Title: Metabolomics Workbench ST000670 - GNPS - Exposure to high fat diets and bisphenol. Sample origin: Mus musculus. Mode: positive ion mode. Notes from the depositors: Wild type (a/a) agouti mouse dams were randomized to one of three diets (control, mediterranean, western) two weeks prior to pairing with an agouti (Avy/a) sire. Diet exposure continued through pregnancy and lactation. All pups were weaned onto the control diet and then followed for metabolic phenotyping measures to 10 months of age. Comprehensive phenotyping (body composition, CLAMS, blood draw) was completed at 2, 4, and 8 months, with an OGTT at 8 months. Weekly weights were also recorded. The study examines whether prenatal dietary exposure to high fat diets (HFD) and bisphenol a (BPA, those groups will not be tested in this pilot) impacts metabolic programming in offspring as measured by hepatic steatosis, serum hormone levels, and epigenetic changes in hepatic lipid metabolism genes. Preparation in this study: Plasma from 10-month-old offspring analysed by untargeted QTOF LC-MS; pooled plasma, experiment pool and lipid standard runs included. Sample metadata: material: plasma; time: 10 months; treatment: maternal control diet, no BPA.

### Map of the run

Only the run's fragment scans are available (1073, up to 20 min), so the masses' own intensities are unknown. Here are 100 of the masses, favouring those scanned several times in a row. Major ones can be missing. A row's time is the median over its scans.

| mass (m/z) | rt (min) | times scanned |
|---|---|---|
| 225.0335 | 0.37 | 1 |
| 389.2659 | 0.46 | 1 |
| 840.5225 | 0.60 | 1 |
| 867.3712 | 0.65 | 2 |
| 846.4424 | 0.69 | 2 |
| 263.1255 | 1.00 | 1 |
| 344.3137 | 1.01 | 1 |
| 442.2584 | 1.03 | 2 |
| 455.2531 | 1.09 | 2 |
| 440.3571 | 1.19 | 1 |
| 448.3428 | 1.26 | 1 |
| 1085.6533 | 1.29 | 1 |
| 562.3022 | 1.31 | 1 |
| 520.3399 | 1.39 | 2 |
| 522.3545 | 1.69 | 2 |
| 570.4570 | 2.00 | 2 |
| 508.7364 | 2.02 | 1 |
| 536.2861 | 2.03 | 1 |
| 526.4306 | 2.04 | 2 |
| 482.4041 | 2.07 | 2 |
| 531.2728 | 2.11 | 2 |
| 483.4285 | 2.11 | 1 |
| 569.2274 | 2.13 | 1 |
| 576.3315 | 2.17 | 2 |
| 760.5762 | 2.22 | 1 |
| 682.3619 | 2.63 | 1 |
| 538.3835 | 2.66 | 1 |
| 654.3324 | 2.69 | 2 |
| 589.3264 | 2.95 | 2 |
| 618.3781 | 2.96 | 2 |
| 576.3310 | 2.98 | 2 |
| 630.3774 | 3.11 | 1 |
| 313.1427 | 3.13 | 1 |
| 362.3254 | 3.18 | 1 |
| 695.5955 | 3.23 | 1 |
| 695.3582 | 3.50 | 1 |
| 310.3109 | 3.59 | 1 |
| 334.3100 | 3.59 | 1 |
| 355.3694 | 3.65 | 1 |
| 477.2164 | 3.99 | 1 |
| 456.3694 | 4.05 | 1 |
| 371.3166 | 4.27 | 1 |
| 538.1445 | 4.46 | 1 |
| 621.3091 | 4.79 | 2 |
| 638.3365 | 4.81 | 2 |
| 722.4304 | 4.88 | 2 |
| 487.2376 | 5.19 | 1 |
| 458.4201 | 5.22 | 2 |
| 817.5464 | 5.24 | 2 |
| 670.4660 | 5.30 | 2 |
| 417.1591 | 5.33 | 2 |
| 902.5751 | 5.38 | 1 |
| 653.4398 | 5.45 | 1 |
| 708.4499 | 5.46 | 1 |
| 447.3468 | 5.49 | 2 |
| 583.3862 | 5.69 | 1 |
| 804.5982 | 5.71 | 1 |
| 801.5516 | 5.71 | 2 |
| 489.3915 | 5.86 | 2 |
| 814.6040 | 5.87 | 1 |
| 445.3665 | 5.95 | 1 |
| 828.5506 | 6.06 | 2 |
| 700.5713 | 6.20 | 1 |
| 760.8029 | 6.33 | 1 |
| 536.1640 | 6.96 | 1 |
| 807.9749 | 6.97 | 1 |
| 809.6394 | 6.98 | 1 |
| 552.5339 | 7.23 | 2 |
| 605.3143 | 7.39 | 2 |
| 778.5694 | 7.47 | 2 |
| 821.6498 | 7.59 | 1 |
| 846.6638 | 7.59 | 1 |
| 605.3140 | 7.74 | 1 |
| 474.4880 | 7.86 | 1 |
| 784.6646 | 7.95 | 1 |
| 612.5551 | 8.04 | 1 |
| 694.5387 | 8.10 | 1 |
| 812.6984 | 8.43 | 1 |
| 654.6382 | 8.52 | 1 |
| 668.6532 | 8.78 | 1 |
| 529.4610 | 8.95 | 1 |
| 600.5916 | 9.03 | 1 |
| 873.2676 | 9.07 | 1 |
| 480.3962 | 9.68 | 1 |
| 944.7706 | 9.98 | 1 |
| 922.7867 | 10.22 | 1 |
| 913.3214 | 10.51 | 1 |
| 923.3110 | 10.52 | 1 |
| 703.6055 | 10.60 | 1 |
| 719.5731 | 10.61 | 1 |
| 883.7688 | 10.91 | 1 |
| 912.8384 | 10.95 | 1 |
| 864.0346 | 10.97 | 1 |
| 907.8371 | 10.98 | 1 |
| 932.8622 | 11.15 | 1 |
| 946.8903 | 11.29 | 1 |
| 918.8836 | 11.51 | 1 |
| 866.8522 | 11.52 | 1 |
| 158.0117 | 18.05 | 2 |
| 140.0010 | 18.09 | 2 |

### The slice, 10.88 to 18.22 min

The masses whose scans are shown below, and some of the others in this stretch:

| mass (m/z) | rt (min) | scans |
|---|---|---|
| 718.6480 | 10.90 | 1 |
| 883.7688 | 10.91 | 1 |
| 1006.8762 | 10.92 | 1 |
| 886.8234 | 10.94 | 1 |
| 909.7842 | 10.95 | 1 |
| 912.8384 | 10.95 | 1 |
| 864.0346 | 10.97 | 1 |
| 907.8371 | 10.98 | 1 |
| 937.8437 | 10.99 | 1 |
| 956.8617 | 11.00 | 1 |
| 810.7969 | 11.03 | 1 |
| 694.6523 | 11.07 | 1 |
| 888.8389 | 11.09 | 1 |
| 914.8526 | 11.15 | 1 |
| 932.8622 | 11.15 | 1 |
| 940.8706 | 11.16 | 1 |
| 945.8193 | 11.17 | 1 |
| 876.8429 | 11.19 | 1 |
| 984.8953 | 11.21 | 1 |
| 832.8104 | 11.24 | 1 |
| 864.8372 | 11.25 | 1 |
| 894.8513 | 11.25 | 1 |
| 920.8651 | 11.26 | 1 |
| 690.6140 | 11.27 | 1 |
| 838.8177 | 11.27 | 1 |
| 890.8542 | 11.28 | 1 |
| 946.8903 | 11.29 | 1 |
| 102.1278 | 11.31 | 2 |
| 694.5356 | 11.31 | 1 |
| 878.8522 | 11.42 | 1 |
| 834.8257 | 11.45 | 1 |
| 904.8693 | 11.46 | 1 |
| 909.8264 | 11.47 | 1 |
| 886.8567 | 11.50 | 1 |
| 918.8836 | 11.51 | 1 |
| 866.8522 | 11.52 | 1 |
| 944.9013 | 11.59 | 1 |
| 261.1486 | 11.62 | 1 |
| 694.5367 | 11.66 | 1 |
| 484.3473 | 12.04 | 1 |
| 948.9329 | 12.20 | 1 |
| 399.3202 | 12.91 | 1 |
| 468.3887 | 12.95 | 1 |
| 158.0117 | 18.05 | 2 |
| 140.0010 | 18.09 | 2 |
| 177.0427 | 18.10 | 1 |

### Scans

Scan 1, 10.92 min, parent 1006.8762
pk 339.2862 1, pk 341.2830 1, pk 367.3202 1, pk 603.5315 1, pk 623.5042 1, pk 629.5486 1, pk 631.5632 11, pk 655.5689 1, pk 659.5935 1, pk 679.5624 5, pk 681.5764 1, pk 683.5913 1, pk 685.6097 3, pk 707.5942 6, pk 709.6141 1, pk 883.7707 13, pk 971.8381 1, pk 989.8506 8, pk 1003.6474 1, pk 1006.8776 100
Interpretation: Fragments: 989.8506 C65H113O6+, 883.7707 C57H103O6+, 707.5942 C47H79O4+, 685.6097 C45H81O4+, 679.5624 C45H75O4+, 631.5632 C41H75O4+. Level 3: TG 62:7 | C65H112O6 | [M+NH4]+.

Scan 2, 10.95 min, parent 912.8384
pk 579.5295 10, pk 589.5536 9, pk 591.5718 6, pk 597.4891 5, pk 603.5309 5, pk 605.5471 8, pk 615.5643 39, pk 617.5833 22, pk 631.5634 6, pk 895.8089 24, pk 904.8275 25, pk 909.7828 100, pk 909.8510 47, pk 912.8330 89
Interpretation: Losses from the precursor: NH3 to 895.8089. Peaks explained: 895.8089 C59H107O5+, 617.5833 C41H77O3+, 605.5471 C39H73O4+, 589.5536 C39H73O3+. Ion formula probably C59H110NO5+.

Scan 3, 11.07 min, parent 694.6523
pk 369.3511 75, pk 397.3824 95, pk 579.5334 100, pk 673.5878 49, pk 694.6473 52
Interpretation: Fragment formulas: 397.3824 C29H49+, 369.3511 C27H45+. Ion formula C47H84NO2+; adduct and structure open. Estimated probability 1.00.

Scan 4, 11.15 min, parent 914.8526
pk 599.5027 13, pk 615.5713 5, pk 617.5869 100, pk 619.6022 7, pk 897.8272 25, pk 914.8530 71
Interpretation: Assigned ions: 897.8272 C59H109O5+, 617.5869 C41H77O3+. Ion formula C59H112NO5+; adduct and structure open. Estimated probability 0.93.

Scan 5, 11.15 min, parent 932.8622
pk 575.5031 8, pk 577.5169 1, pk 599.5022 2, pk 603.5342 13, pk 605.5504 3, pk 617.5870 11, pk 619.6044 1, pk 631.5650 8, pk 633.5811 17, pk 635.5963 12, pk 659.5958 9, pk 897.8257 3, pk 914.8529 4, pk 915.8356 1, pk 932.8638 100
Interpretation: Assigned ions: 635.5963 C41H79O4+, 633.5811 C41H77O4+, 617.5870 C41H77O3+, 603.5342 C39H71O4+. Ion formula C59H114NO6+; adduct and structure open. Estimated probability 1.00. Likely class: Glycerolipids.

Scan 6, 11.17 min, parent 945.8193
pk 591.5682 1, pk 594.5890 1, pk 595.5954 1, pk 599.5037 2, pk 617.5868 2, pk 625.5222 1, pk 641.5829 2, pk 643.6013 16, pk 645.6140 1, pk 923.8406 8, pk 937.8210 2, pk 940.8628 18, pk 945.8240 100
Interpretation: Ion formula probably C61H110NaO5+. Another ion of the same compound would help confirm this.

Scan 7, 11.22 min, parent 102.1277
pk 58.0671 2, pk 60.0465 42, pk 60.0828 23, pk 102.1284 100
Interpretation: Ion formula probably C6H16N+.

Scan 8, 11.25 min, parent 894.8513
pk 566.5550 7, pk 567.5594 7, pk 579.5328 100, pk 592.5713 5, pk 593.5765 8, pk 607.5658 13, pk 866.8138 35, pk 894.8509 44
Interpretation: Assigned ions: 866.8138 C54H108NO6+, 607.5658 C39H75O4+, 579.5328 C37H71O4+. Ion formula C56H112NO6+; adduct and structure open. Estimated probability 1.00.

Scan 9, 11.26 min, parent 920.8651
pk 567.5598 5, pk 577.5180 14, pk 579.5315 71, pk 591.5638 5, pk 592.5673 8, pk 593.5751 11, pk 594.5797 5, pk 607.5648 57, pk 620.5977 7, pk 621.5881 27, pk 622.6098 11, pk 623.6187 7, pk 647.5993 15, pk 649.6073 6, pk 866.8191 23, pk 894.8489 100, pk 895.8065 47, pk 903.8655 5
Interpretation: Fragments: 894.8489 C56H112NO6+, 579.5315 C37H71O4+. Ion formula C58H114NO6+; adduct and structure open. Estimated probability 0.99. Likely class: Glycerolipids.

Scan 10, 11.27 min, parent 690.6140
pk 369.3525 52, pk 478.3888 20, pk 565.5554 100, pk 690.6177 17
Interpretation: Ion formula probably C47H80NO2+. This scan alone may not settle the call. Estimated probability 0.79.

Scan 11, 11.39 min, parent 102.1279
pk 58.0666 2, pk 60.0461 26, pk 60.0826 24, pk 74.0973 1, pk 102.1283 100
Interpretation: Ion formula probably C6H16N+. Possibly formed in the source.

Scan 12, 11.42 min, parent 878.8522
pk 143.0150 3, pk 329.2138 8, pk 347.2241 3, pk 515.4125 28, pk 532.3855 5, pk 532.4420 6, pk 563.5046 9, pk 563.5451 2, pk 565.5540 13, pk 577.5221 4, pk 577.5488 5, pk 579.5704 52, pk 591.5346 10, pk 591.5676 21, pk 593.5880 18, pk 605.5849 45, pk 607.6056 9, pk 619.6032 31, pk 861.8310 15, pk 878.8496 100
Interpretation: Fragments: 619.6032 C41H79O3+, 605.5849 C40H77O3+, 579.5704 C38H75O3+. C56H112NO5+; most likely C56H108O5 as [M+NH4]+. No structure assigned. Estimated probability 0.94.

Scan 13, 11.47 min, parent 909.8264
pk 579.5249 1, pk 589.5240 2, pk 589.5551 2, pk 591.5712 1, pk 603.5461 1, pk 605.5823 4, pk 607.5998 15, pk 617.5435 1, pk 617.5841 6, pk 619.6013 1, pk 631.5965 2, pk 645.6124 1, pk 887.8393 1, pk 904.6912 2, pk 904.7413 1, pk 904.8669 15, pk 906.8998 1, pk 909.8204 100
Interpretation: Ion formula probably C58H110NaO5+.

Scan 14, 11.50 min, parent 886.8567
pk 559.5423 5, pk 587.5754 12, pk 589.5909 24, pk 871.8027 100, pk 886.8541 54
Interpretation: Ion formula probably C58H112NO4+. Another ion of the same compound would help confirm this. Some main peaks are unassigned, so the spectrum may be mixed.

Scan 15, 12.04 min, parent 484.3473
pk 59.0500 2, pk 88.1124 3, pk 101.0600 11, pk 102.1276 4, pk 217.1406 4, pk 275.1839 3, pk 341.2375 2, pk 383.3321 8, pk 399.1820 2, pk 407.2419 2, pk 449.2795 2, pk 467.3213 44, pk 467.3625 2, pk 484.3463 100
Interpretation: Losses from the precursor: NH3 to 467.3213. Low-mass fragments fit 102.1276 C6H16N+, 88.1124 C5H14N+.

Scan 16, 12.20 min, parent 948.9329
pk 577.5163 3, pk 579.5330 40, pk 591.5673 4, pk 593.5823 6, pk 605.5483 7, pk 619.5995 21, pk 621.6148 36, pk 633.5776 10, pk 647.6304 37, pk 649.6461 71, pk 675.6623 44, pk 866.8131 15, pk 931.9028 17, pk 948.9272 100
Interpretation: Assigned ions: 675.6623 C45H87O3+, 649.6461 C43H85O3+, 647.6304 C43H83O3+, 579.5330 C37H71O4+. Ion formula probably C61H122NO5+.

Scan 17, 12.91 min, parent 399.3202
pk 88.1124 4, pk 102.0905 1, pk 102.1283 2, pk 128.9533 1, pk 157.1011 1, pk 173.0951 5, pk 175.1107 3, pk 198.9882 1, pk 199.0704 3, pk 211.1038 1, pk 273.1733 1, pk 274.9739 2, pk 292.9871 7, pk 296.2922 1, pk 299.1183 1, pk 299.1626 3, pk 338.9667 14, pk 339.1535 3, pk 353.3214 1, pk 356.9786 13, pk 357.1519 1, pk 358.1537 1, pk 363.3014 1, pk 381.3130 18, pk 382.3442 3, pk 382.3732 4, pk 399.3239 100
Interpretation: Low-mass fragments fit 102.1283 C6H16N+, 88.1124 C5H14N+.

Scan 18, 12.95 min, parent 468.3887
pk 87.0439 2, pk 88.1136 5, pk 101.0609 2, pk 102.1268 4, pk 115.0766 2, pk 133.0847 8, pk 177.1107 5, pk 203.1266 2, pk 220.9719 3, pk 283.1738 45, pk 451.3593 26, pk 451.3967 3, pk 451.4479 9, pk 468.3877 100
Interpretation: Ion formula probably C24H54NO7+. The call may need more than this one scan.

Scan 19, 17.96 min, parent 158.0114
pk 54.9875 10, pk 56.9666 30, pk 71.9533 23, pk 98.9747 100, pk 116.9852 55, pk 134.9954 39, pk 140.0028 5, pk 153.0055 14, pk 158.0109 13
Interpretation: Reads as inorganic or metal-containing ion. Estimated probability 0.80.

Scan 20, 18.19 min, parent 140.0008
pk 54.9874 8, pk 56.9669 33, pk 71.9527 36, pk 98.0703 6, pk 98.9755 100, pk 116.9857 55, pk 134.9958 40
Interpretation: Reads as inorganic or metal-containing ion. Estimated probability 0.80.

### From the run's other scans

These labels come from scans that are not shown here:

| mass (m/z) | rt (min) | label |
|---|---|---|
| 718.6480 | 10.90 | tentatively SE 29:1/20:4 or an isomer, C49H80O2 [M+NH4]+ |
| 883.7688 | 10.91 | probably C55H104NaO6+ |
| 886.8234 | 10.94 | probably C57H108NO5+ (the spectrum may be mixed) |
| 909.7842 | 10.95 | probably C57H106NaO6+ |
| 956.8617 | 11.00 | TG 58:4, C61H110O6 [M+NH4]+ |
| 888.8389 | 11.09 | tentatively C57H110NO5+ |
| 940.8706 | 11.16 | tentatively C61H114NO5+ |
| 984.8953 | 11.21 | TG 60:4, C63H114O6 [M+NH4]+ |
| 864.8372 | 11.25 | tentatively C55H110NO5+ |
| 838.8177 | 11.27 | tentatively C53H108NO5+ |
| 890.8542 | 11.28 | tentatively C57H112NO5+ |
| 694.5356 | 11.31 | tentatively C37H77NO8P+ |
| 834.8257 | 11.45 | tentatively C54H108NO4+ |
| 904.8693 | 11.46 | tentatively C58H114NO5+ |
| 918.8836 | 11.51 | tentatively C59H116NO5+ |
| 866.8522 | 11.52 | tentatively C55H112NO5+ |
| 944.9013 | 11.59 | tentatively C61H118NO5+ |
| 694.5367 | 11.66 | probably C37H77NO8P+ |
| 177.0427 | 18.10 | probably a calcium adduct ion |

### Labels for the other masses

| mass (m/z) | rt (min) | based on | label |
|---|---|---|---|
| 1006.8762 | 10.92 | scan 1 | TG 62:7, C65H112O6 [M+NH4]+ |
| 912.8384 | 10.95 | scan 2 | tentatively C59H110NO5+ |
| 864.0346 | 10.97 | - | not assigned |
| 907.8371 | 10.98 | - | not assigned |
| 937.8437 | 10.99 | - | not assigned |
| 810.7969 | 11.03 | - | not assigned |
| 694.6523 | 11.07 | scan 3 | C47H84NO2+ |
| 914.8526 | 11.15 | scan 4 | C59H112NO5+ |
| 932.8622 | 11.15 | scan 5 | C59H114NO6+ |
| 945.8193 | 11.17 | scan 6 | tentatively C61H110NaO5+ |
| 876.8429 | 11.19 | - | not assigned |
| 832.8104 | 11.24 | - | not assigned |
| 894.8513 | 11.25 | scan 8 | C56H112NO6+ |
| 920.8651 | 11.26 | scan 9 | C58H114NO6+ |
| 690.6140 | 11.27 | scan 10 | tentatively C47H80NO2+ |
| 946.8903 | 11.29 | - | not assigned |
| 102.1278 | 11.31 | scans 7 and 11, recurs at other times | tentatively C6H16N+ (perhaps background, or a peak's tail) |
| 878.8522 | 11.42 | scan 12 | probably C56H108O5 [M+NH4]+ |
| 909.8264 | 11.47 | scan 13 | tentatively C58H110NaO5+ |
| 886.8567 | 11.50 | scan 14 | tentatively C58H112NO4+ (the spectrum may be mixed) |
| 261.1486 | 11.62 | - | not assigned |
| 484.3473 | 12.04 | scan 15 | not assigned |
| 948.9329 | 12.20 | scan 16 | tentatively C61H122NO5+ |
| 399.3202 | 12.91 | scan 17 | not assigned |
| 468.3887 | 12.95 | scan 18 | tentatively C24H54NO7+ |
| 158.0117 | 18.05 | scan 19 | probably an inorganic or metal-containing ion |
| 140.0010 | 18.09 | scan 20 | probably an inorganic or metal-containing ion |